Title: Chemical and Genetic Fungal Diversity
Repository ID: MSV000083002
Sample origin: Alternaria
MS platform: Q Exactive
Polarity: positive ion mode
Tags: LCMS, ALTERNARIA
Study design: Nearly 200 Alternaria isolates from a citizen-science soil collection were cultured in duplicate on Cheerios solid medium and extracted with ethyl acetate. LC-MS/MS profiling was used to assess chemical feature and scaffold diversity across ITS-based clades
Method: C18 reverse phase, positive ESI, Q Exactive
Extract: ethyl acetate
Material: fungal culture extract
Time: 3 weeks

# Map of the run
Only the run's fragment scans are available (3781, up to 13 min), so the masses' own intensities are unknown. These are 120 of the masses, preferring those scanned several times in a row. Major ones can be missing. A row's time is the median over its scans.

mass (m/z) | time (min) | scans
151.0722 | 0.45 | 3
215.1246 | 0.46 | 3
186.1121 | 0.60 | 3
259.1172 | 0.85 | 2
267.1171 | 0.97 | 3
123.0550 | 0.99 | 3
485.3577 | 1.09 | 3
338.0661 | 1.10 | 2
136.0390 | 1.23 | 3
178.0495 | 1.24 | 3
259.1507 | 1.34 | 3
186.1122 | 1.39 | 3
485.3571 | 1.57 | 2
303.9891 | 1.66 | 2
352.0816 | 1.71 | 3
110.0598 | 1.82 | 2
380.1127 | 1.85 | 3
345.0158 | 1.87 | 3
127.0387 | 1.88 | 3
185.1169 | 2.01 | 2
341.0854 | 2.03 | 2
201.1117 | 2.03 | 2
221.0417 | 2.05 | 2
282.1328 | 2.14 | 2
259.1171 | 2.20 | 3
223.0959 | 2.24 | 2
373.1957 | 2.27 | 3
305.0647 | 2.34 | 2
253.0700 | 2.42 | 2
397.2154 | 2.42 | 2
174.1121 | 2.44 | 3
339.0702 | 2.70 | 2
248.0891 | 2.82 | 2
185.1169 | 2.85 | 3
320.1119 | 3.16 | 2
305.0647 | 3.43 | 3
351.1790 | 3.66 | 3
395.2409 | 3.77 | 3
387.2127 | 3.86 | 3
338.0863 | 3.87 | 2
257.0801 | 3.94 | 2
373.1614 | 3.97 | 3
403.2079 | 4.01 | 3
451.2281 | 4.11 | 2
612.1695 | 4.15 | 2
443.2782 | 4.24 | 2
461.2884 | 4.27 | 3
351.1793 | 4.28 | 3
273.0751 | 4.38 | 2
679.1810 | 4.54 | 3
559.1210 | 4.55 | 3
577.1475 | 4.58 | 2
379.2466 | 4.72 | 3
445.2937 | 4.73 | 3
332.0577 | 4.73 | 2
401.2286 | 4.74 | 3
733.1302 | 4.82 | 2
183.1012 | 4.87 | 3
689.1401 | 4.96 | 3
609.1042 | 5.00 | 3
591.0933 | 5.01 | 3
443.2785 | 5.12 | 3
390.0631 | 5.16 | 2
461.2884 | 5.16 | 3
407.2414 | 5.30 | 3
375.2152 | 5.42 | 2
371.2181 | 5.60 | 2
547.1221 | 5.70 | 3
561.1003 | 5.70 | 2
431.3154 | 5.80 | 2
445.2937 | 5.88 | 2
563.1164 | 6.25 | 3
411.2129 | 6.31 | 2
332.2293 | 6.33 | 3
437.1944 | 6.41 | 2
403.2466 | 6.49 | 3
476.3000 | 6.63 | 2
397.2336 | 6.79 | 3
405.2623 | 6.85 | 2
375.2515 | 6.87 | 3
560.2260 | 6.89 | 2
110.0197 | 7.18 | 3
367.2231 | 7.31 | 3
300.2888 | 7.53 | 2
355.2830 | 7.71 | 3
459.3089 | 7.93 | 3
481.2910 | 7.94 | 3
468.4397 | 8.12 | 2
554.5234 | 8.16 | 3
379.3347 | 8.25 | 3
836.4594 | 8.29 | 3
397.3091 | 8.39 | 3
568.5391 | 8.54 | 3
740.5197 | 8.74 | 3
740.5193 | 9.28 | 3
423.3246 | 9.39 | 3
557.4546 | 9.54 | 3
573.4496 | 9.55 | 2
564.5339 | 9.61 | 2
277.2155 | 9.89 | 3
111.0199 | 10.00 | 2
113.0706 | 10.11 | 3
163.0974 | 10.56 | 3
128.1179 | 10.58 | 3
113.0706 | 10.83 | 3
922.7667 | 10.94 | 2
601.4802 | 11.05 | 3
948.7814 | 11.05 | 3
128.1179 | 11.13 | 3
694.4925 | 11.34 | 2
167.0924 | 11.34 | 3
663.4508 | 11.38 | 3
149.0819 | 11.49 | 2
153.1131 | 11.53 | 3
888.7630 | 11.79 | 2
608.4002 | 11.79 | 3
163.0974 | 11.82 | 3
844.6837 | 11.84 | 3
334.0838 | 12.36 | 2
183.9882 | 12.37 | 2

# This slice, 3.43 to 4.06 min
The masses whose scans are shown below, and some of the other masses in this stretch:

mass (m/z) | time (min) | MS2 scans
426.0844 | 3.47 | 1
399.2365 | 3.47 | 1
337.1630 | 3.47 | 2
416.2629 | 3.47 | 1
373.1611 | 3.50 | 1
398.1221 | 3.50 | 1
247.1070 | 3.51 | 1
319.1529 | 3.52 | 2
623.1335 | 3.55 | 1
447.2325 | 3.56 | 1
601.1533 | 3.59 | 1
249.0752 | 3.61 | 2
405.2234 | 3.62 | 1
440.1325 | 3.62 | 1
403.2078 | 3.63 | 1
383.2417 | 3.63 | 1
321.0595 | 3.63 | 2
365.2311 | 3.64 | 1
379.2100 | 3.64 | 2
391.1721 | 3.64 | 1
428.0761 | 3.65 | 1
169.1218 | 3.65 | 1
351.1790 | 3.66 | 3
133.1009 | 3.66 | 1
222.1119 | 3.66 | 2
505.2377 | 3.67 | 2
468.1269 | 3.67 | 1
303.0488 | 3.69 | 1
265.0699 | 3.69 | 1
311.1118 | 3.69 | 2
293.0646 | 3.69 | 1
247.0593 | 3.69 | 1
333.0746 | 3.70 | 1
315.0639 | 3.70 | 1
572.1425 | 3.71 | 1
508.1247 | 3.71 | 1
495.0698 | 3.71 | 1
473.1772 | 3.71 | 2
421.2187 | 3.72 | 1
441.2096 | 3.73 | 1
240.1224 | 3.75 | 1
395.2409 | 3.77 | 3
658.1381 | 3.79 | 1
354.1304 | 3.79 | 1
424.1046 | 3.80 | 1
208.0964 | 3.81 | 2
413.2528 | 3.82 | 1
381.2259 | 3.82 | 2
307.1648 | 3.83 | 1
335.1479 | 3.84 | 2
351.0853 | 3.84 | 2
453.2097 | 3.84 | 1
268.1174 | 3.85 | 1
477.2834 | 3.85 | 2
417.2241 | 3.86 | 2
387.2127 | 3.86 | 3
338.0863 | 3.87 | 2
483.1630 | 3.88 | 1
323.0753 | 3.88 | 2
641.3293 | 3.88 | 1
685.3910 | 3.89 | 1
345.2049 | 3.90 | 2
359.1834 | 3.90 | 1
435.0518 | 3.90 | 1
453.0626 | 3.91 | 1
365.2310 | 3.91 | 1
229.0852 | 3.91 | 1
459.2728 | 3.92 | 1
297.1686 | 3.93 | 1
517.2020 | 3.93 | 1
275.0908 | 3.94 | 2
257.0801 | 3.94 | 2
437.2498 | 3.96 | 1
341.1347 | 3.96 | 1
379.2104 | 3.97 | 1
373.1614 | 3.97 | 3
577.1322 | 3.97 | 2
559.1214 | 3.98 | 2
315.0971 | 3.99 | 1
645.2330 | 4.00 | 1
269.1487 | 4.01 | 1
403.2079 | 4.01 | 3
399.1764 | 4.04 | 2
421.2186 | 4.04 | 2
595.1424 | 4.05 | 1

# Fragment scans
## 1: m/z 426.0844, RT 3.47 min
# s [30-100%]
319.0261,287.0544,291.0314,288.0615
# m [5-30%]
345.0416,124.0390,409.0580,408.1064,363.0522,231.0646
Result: Best ion formula, uncertain: C18H20NO9S+. Another ion of the same compound would help confirm this.
Peaks:
m/z 231.0646 C13H11O4+
m/z 287.0544 C15H11O6+
m/z 288.0615 C15H12O6+•
m/z 291.0314 C14H11O5S+
m/z 319.0261 C15H11O6S+
m/z 345.0416 C17H13O6S+
m/z 363.0522 C17H15O7S+ (CH5NO2 lost)
m/z 409.0580 C18H17O9S+ (NH3 lost)

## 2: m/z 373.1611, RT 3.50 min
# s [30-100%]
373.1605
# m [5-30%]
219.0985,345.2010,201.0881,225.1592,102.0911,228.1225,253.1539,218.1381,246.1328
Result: Low-mass fragments fit 102.0911 C5H12NO+.

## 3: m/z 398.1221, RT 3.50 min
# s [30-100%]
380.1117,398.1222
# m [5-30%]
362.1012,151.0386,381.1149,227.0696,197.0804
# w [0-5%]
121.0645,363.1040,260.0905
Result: Ion C21H20NO7+, likely [M+H]+ of C21H19NO7; structure open.
Peaks:
m/z 151.0386 C8H7O3+
m/z 197.0804 C10H13O4+
m/z 227.0696 C14H11O3+
m/z 362.1012 C21H16NO5+ (2 H2O lost)
m/z 380.1117 C21H18NO6+ (H2O lost)
m/z 398.1222 C21H20NO7+ precursor

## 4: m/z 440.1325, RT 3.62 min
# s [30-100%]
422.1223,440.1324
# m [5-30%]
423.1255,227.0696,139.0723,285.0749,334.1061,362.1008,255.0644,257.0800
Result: Best ion formula, uncertain: C23H22NO8+.
Peaks:
m/z 227.0696 C14H11O3+
m/z 255.0644 C15H11O4+
m/z 257.0800 C15H13O4+
m/z 285.0749 C16H13O5+
m/z 334.1061 C20H16NO4+
m/z 362.1008 C21H16NO5+ (C2H6O3 lost)
m/z 422.1223 C23H20NO7+ (H2O lost)
m/z 440.1324 C23H22NO8+ precursor

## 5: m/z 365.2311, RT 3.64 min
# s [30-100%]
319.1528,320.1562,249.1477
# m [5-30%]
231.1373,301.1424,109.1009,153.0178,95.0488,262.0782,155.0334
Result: Composition C21H33O5+; not identified further.
Peaks:
m/z 95.0488 C6H7O+
m/z 109.1009 C8H13+
m/z 153.0178 C7H5O4+
m/z 155.0334 C7H7O4+
m/z 231.1373 C15H19O2+
m/z 249.1477 C15H21O3+

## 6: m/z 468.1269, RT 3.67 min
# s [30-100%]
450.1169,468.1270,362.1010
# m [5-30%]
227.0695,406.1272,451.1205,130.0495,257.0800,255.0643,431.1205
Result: Ion C24H22NO9+, likely [M+H]+ of C24H21NO9; structure open.
Peaks:
m/z 130.0495 C5H8NO3+
m/z 227.0695 C14H11O3+
m/z 255.0643 C15H11O4+
m/z 257.0800 C15H13O4+
m/z 362.1010 C21H16NO5+
m/z 406.1272 C23H20NO6+ (CH2O3 lost)
m/z 450.1169 C24H20NO8+ (H2O lost)
m/z 468.1270 C24H22NO9+ precursor

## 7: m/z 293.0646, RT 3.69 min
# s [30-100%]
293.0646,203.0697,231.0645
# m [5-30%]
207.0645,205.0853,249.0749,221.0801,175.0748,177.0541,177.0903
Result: Best ion formula, uncertain: C14H13O7+.
Peaks:
m/z 175.0748 C11H11O2+
m/z 177.0541 C10H9O3+
m/z 177.0903 C11H13O2+
m/z 203.0697 C12H11O3+ (C2H2O4 lost)
m/z 205.0853 C12H13O3+ (C2O4 lost)
m/z 207.0645 C11H11O4+ (C3H2O3 lost)
m/z 221.0801 C12H13O4+ (C2O3 lost)
m/z 231.0645 C13H11O4+ (CH2O3 lost)
m/z 249.0749 C13H13O5+ (CO2 lost)
m/z 293.0646 C14H13O7+ precursor

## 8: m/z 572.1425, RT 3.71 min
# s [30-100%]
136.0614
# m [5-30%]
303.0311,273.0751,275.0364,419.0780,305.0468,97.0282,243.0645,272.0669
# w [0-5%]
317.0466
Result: Low-mass fragments fit 136.0614 C5H6N5+, 97.0282 C5H5O2+. Often a marker: 136.0614 (protonated adenine); isomers are possible. Formula candidates: C19H27N5NaO14+ 0.26.

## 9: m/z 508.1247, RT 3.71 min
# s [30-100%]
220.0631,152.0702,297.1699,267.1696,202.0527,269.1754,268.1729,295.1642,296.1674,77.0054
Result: Low-mass fragments fit 152.0702 C8H10NO2+.

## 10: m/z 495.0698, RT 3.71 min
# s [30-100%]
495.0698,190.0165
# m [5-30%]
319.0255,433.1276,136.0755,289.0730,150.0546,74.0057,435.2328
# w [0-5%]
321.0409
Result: Low-mass fragments fit 136.0755 C8H10NO+. Often a marker: 136.0755 (tyrosine immonium); isomers are possible.

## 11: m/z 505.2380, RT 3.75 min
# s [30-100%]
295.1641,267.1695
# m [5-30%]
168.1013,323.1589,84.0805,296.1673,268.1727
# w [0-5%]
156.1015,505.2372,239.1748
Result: Low-mass fragments fit 84.0805 C5H10N+. Formula candidates: C23H41N2O6S2+ 0.17.

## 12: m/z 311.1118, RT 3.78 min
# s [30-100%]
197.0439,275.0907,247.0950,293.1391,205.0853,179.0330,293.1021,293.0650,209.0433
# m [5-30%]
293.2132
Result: Composition C15H19O7+; not identified further. A better scan would help confirm this.
Peaks:
m/z 179.0330 C9H7O4+
m/z 197.0439 C9H9O5+
m/z 205.0853 C12H13O3+
m/z 209.0433 C10H9O5+
m/z 247.0950 C14H15O4+ (CH2O2 + H2O lost)
m/z 275.0907 C15H15O5+ (2 H2O lost)
m/z 293.1021 C15H17O6+ (H2O lost)

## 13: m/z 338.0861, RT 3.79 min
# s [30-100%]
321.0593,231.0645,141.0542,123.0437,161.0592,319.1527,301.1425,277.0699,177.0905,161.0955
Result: Best ion formula, uncertain: C15H16NO8+.
Peaks:
m/z 123.0437 C7H7O2+
m/z 141.0542 C7H9O3+
m/z 161.0592 C10H9O2+
m/z 161.0955 C11H13O+
m/z 177.0905 C11H13O2+
m/z 231.0645 C13H11O4+
m/z 277.0699 C14H13O6+ (CH3NO2 lost)
m/z 321.0593 C15H13O8+ (NH3 lost)

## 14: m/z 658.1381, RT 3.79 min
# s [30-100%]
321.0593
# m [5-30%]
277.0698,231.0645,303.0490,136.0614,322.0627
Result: Best ion formula, uncertain: C30H28NO16+. Another ion of the same compound would help confirm this.
Peaks:
m/z 231.0645 C13H11O4+
m/z 277.0698 C14H13O6+
m/z 303.0490 C15H11O7+
m/z 321.0593 C15H13O8+

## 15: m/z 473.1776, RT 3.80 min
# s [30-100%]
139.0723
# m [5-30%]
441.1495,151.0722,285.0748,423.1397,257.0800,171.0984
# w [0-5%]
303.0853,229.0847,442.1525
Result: Best ion formula, uncertain: C23H30NaO9+. A better scan would help confirm this.
Peaks:
m/z 139.0723 C6H12NaO2+
m/z 151.0722 C7H12NaO2+
m/z 171.0984 C7H16NaO3+
m/z 229.0847 C14H13O3+
m/z 257.0800 C15H13O4+
m/z 285.0748 C16H13O5+
m/z 303.0853 C16H15O6+
m/z 441.1495 C22H26NaO8+ (CH4O lost)

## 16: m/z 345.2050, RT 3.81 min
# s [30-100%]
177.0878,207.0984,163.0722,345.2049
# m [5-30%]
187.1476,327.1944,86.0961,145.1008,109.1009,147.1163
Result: Neutral losses: H2O to 327.1944. Low-mass fragments fit 147.1163 C11H15+, 145.1008 C11H13+, 109.1009 C8H13+, 86.0961 C5H12N+. Often a marker: 86.0961 (leucine or isoleucine immonium); isomers are possible.

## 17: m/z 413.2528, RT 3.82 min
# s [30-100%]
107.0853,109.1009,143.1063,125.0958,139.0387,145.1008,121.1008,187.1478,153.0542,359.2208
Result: Ion C22H37O7+, likely [M+H]+ of C22H36O7; structure open. Likely class: Prenol lipids.
Peaks:
m/z 107.0853 C8H11+
m/z 109.1009 C8H13+
m/z 125.0958 C8H13O+
m/z 139.0387 C7H7O3+
m/z 143.1063 C8H15O2+
m/z 145.1008 C11H13+
m/z 153.0542 C8H9O3+
m/z 187.1478 C14H19+
m/z 359.2208 C22H31O4+ (3 H2O lost)

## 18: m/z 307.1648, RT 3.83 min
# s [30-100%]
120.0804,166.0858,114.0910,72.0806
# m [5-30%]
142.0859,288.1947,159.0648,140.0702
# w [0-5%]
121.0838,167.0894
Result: [M+H]+ of C16H22N2O4; a weak lead is Acetyl-valyl-phenylalanine, CC(=O)NC(C(=O)NC(Cc1ccccc1)C(=O)O)C(C)C or something close to it. Likely class: Carboxylic acids and derivatives.
Peaks:
m/z 72.0806 C4H10N+
m/z 114.0910 C6H12NO+
m/z 120.0804 C8H10N+
m/z 140.0702 C7H10NO2+
m/z 142.0859 C7H12NO2+
m/z 159.0648 C7H11O4+
m/z 166.0858 C9H12NO2+

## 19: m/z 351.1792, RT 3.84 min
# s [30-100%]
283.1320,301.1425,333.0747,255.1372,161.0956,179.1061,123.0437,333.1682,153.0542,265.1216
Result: Ion C19H27O6+, likely [M+H]+ of C19H26O6; structure open.
Peaks:
m/z 123.0437 C7H7O2+
m/z 153.0542 C8H9O3+
m/z 161.0956 C11H13O+
m/z 179.1061 C11H15O2+
m/z 255.1372 C17H19O2+
m/z 265.1216 C18H17O2+
m/z 283.1320 C18H19O3+
m/z 301.1425 C18H21O4+
m/z 333.1682 C19H25O5+ (H2O lost)
Candidates for C19H26O6 [M+H]+, with the chance of each:
COC(=O)C(C)=CCCC(C)=CCC1(CC(=O)O)CC(=O)CCC1=O, p=7%
C=C(CCC(=O)O)C1CCC2(C)OC3=C(CC12)C(=O)C(OC)CC3O (in silico), p=3%
something else, p=90%

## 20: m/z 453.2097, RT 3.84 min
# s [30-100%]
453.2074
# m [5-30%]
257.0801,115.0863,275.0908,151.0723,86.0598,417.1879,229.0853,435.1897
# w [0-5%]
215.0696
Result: Ion C22H30N4NaO5+, likely [M+Na]+ of C22H30N4O5; structure open. Likely class: Carboxylic acids and derivatives. Another ion of the same compound would help confirm this.
Peaks:
m/z 86.0598 C4H8NO+
m/z 115.0863 C5H11N2O+
m/z 151.0723 C7H12NaO2+
m/z 215.0696 C13H11O3+
m/z 229.0853 C14H13O3+
m/z 257.0801 C15H13O4+
m/z 275.0908 C15H15O5+
m/z 453.2074 C22H30N4NaO5+ precursor

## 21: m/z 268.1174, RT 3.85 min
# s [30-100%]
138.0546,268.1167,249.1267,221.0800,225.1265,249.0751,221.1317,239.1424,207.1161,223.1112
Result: Composition C13H18NO5+; not identified further. A better scan would help confirm this.

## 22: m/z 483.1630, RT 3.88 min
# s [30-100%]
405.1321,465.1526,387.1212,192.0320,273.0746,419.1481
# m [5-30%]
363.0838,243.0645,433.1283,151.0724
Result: Ion C26H27O9+, likely [M+H]+ of C26H26O9; structure open.
Peaks:
m/z 243.0645 C14H11O4+
m/z 273.0746 C15H13O5+
m/z 387.1212 C24H19O5+
m/z 405.1321 C24H21O6+ (C2H6O3 lost)
m/z 419.1481 C25H23O6+ (CH2O2 + H2O lost)
m/z 433.1283 C25H21O7+
m/z 465.1526 C26H25O8+ (H2O lost)

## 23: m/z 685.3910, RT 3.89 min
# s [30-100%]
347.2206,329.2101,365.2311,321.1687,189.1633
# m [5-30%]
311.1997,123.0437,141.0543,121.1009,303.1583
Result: Low-mass fragments fit 141.0543 C7H9O3+, 123.0437 C7H7O2+. Formula candidates: C39H57O10+ 0.17; C37H58NaO10+ 0.10.

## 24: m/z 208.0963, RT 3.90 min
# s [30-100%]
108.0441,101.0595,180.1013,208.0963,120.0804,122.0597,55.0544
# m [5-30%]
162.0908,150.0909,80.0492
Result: Composition C11H14NO3+; not identified further.
Peaks:
m/z 55.0544 C4H7+
m/z 80.0492 C5H6N+
m/z 101.0595 C5H9O2+
m/z 108.0441 C6H6NO+
m/z 120.0804 C8H10N+ (C3H4O3 lost)
m/z 122.0597 C7H8NO+ (C4H6O2 lost)
m/z 150.0909 C9H12NO+ (C2H2O2 lost)
m/z 162.0908 C10H12NO+ (CH2O2 lost)
m/z 180.1013 C10H14NO2+ (CO lost)
m/z 208.0963 C11H14NO3+ precursor
Candidates, with the chance of each:
5-[2-formyl-5-(hydroxymethyl)pyrrol-1-yl]pentanoic acid, O=Cc1ccc(CO)n1CCCCC(=O)O as [M+H-H2O]+ (in silico), p=6%
CC(C)C1C(=O)OCc2ccc(C=O)n21 as [M+H]+, p=6%
CC(CC(=O)O)Cn1c(C=O)ccc1CO as [M+H-H2O]+ (in silico), p=3%
something else, p=85%

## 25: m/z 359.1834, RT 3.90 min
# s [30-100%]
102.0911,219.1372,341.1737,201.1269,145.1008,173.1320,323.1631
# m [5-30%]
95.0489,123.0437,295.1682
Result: Composition C21H27O5+; not identified further.
Peaks:
m/z 95.0489 C6H7O+
m/z 123.0437 C7H7O2+
m/z 145.1008 C11H13+
m/z 173.1320 C13H17+
m/z 201.1269 C14H17O+
m/z 219.1372 C14H19O2+
m/z 295.1682 C20H23O2+ (CH2O2 + H2O lost)
m/z 323.1631 C21H23O3+ (2 H2O lost)
m/z 341.1737 C21H25O4+ (H2O lost)

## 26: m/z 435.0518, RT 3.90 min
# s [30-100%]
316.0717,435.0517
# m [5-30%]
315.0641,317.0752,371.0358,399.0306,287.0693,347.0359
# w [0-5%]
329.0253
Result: Best ion formula, uncertain: C23H15O7S+. Another ion of the same compound would help confirm this.
Peaks:
m/z 287.0693 C19H11O3+
m/z 315.0641 C20H11O4+
m/z 316.0717 C20H12O4+•
m/z 347.0359 C20H11O4S+ (C3H4O3 lost)
m/z 435.0517 C23H15O7S+ precursor

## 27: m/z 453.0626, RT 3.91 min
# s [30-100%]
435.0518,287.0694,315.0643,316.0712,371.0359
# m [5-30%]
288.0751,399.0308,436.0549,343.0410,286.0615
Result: Ion C23H17O8S+, likely [M+H]+ of C23H16O8S; structure open.
Peaks:
m/z 286.0615 C19H10O3+•
m/z 287.0694 C19H11O3+
m/z 315.0643 C20H11O4+
m/z 316.0712 C20H12O4+•
m/z 343.0410 C21H11O3S+
m/z 435.0518 C23H15O7S+ (H2O lost)

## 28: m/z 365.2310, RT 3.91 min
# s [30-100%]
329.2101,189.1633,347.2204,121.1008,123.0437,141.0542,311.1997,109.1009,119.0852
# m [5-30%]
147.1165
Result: Composition C21H33O5+; not identified further.
Peaks:
m/z 109.1009 C8H13+
m/z 119.0852 C9H11+
m/z 123.0437 C7H7O2+
m/z 141.0542 C7H9O3+
m/z 147.1165 C11H15+
m/z 189.1633 C14H21+
m/z 311.1997 C21H27O2+ (3 H2O lost)
m/z 329.2101 C21H29O3+ (2 H2O lost)
m/z 347.2204 C21H31O4+ (H2O lost)

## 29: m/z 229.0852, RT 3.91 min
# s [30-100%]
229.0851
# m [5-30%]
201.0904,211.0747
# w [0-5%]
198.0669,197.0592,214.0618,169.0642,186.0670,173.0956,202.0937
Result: Composition C14H13O3+; not identified further.
Peaks:
m/z 169.0642 C12H9O+ (C2H4O2 lost)
m/z 173.0956 C12H13O+ (C2O2 lost)
m/z 197.0592 C13H9O2+ (CH4O lost)
m/z 198.0669 C13H10O2+•
m/z 201.0904 C13H13O2+ (CO lost)
m/z 211.0747 C14H11O2+ (H2O lost)
m/z 214.0618 C13H10O3+•
m/z 229.0851 C14H13O3+ precursor

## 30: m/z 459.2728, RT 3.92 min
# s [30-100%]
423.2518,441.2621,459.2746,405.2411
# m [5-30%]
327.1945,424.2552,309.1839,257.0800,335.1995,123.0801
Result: Composition C27H39O6+; not identified further. Likely class: Steroids and steroid derivatives.
Peaks:
m/z 123.0801 C8H11O+
m/z 257.0800 C15H13O4+
m/z 309.1839 C21H25O2+
m/z 327.1945 C21H27O3+
m/z 405.2411 C27H33O3+ (3 H2O lost)
m/z 423.2518 C27H35O4+ (2 H2O lost)
m/z 441.2621 C27H37O5+ (H2O lost)
m/z 459.2746 C27H39O6+ precursor

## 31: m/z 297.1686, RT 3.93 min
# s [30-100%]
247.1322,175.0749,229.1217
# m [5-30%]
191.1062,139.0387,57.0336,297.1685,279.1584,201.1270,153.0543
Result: Composition C16H25O5+; not identified further.
Peaks:
m/z 57.0336 C3H5O+
m/z 139.0387 C7H7O3+
m/z 153.0543 C8H9O3+
m/z 191.1062 C12H15O2+
m/z 201.1270 C14H17O+
m/z 229.1217 C15H17O2+
m/z 247.1322 C15H19O3+
m/z 279.1584 C16H23O4+ (H2O lost)
m/z 297.1685 C16H25O5+ precursor

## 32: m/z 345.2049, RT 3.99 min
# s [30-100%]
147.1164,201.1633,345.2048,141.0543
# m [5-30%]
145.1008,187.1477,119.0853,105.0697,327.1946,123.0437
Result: Composition C21H29O4+; not identified further.
Peaks:
m/z 105.0697 C8H9+
m/z 119.0853 C9H11+
m/z 123.0437 C7H7O2+
m/z 141.0543 C7H9O3+
m/z 145.1008 C11H13+
m/z 147.1164 C11H15+
m/z 187.1477 C14H19+
m/z 201.1633 C15H21+
m/z 327.1946 C21H27O3+ (H2O lost)
m/z 345.2048 C21H29O4+ precursor

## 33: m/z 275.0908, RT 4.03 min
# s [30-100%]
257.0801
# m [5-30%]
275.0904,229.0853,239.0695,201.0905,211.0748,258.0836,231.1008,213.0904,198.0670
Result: Composition C15H15O5+; not identified further. Likely class: Benzopyrans.
Peaks:
m/z 201.0905 C13H13O2+ (C2H2O3 lost)
m/z 211.0748 C14H11O2+ (CH2O2 + H2O lost)
m/z 213.0904 C14H13O2+ (CH2O3 lost)
m/z 229.0853 C14H13O3+ (CH2O2 lost)
m/z 231.1008 C14H15O3+ (CO2 lost)
m/z 239.0695 C15H11O3+ (2 H2O lost)
m/z 257.0801 C15H13O4+ (H2O lost)
m/z 275.0904 C15H15O5+ precursor

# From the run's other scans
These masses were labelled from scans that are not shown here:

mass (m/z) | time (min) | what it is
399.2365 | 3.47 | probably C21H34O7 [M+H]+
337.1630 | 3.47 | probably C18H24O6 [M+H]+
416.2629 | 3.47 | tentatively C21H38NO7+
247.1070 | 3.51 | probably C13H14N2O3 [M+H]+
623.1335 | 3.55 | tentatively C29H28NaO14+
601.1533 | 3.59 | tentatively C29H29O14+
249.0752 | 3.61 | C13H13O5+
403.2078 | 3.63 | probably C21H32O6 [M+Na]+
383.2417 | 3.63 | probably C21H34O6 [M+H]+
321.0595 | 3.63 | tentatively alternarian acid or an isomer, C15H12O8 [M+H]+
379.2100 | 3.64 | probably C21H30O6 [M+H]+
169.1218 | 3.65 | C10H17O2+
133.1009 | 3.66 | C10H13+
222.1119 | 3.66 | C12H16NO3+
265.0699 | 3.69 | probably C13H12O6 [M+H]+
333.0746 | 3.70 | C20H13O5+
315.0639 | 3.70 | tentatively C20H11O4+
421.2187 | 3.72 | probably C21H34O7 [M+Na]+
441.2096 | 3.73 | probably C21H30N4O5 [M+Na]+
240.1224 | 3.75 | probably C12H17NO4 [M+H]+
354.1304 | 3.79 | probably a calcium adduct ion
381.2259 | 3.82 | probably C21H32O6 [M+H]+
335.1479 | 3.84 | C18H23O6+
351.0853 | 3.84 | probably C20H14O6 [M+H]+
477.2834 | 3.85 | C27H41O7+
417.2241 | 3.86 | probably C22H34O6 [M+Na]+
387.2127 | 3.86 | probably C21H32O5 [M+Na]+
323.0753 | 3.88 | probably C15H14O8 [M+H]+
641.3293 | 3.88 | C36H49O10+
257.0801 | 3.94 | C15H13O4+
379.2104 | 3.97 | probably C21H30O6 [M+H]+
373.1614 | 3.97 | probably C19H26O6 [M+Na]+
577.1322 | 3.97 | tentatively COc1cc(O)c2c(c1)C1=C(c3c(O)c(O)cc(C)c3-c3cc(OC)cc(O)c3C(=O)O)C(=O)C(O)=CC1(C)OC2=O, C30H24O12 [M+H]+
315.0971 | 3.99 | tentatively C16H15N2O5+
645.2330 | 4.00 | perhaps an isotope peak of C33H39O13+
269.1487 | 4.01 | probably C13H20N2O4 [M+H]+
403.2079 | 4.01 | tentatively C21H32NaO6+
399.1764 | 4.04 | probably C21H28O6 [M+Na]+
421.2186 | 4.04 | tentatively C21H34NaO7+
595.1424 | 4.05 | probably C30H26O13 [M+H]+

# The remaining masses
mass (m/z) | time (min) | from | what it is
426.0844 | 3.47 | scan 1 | tentatively C18H20NO9S+
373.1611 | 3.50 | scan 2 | unassigned
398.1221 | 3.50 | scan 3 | probably C21H19NO7 [M+H]+
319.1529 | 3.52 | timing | probably [M+H-H2O]+ of the molecule that gives 337.1630 (C18H24O6)
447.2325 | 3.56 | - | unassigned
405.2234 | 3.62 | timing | probably [M+Na]+ of the molecule that gives 383.2417 (C21H34O6)
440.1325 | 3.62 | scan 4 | tentatively C23H22NO8+
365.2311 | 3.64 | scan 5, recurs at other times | C21H33O5+ (perhaps background, or a peak's tail)
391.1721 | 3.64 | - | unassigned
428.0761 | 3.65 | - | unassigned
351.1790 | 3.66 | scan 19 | probably C19H26O6 [M+H]+
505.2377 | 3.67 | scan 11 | unassigned
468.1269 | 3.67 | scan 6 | probably C24H21NO9 [M+H]+
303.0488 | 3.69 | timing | probably [M+H-H2O]+ of the molecule that gives 321.0595 (tentatively alternarian acid or an isomer)
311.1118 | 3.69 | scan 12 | probably C15H19O7+
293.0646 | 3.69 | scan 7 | tentatively C14H13O7+
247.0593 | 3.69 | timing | probably [M+H-H2O]+ of the molecule that gives 265.0699 (C13H12O6)
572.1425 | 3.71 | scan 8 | unassigned
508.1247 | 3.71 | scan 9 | unassigned
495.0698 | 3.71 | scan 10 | unassigned
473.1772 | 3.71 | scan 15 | tentatively C23H30NaO9+
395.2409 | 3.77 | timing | probably [M+H-H2O]+ of the molecule that gives 413.2528 (C22H36O7)
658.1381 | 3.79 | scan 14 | tentatively C30H28NO16+
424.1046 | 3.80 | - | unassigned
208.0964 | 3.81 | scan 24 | C11H14NO3+
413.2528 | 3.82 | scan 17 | probably C22H36O7 [M+H]+
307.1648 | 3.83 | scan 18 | tentatively Acetyl-valyl-phenylalanine or an isomer, C16H22N2O4 [M+H]+
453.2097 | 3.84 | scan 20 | probably C22H30N4O5 [M+Na]+
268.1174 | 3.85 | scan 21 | probably C13H18NO5+
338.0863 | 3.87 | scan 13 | tentatively C15H16NO8+
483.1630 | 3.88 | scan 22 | probably C26H26O9 [M+H]+
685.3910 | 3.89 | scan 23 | unassigned
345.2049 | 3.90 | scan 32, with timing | probably [M+H-2H2O]+ of the molecule that gives 381.2259 (C21H32O6)
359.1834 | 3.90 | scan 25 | C21H27O5+
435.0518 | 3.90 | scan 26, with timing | probably [M+H-H2O]+ of the molecule that gives 453.0626 (C23H16O8S)
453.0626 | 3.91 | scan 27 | probably C23H16O8S [M+H]+
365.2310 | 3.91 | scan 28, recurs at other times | C21H33O5+ (perhaps background, or a peak's tail)
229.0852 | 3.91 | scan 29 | C14H13O3+
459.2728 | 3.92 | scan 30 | C27H39O6+
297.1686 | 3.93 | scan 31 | C16H25O5+
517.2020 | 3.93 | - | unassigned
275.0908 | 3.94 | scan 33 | C15H15O5+
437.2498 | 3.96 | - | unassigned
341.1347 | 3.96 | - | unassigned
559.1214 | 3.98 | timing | probably [M+H-H2O]+ of the molecule that gives 577.1322 (C30H24O12)

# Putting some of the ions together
- At 3.47 min, 2 masses probably come from one molecule, C18H24O6: 337.1630 [M+H]+ and 319.1529 [M+H-H2O]+.
- At 3.63 min, 2 masses probably come from one molecule, C21H34O6: 383.2417 [M+H]+ and 405.2234 [M+Na]+.
- At 3.63 min, 2 masses probably come from one molecule, tentatively alternarian acid or an isomer (C15H12O8): 321.0595 [M+H]+ and 303.0488 [M+H-H2O]+.
- At 3.69 min, 2 masses probably come from one molecule, C13H12O6: 265.0699 [M+H]+ and 247.0593 [M+H-H2O]+.
- At 3.82 min, 2 masses probably come from one molecule, C22H36O7: 413.2528 [M+H]+ and 395.2409 [M+H-H2O]+.
- At 3.82 min, 2 masses probably come from one molecule, C21H32O6: 381.2259 [M+H]+ and 345.2049 [M+H-2H2O]+.
- At 3.91 min, 2 masses probably come from one molecule, C23H16O8S: 453.0626 [M+H]+ and 435.0518 [M+H-H2O]+.
- At 3.97 min, 2 masses probably come from one molecule, tentatively COc1cc(O)c2c(c1)C1=C(c3c(O)c(O)cc(C)c3-c3cc(OC)cc(O)c3C(=O)O)C(=O)C(O)=CC1(C)OC2=O (C30H24O12): 577.1322 [M+H]+ and 559.1214 [M+H-H2O]+.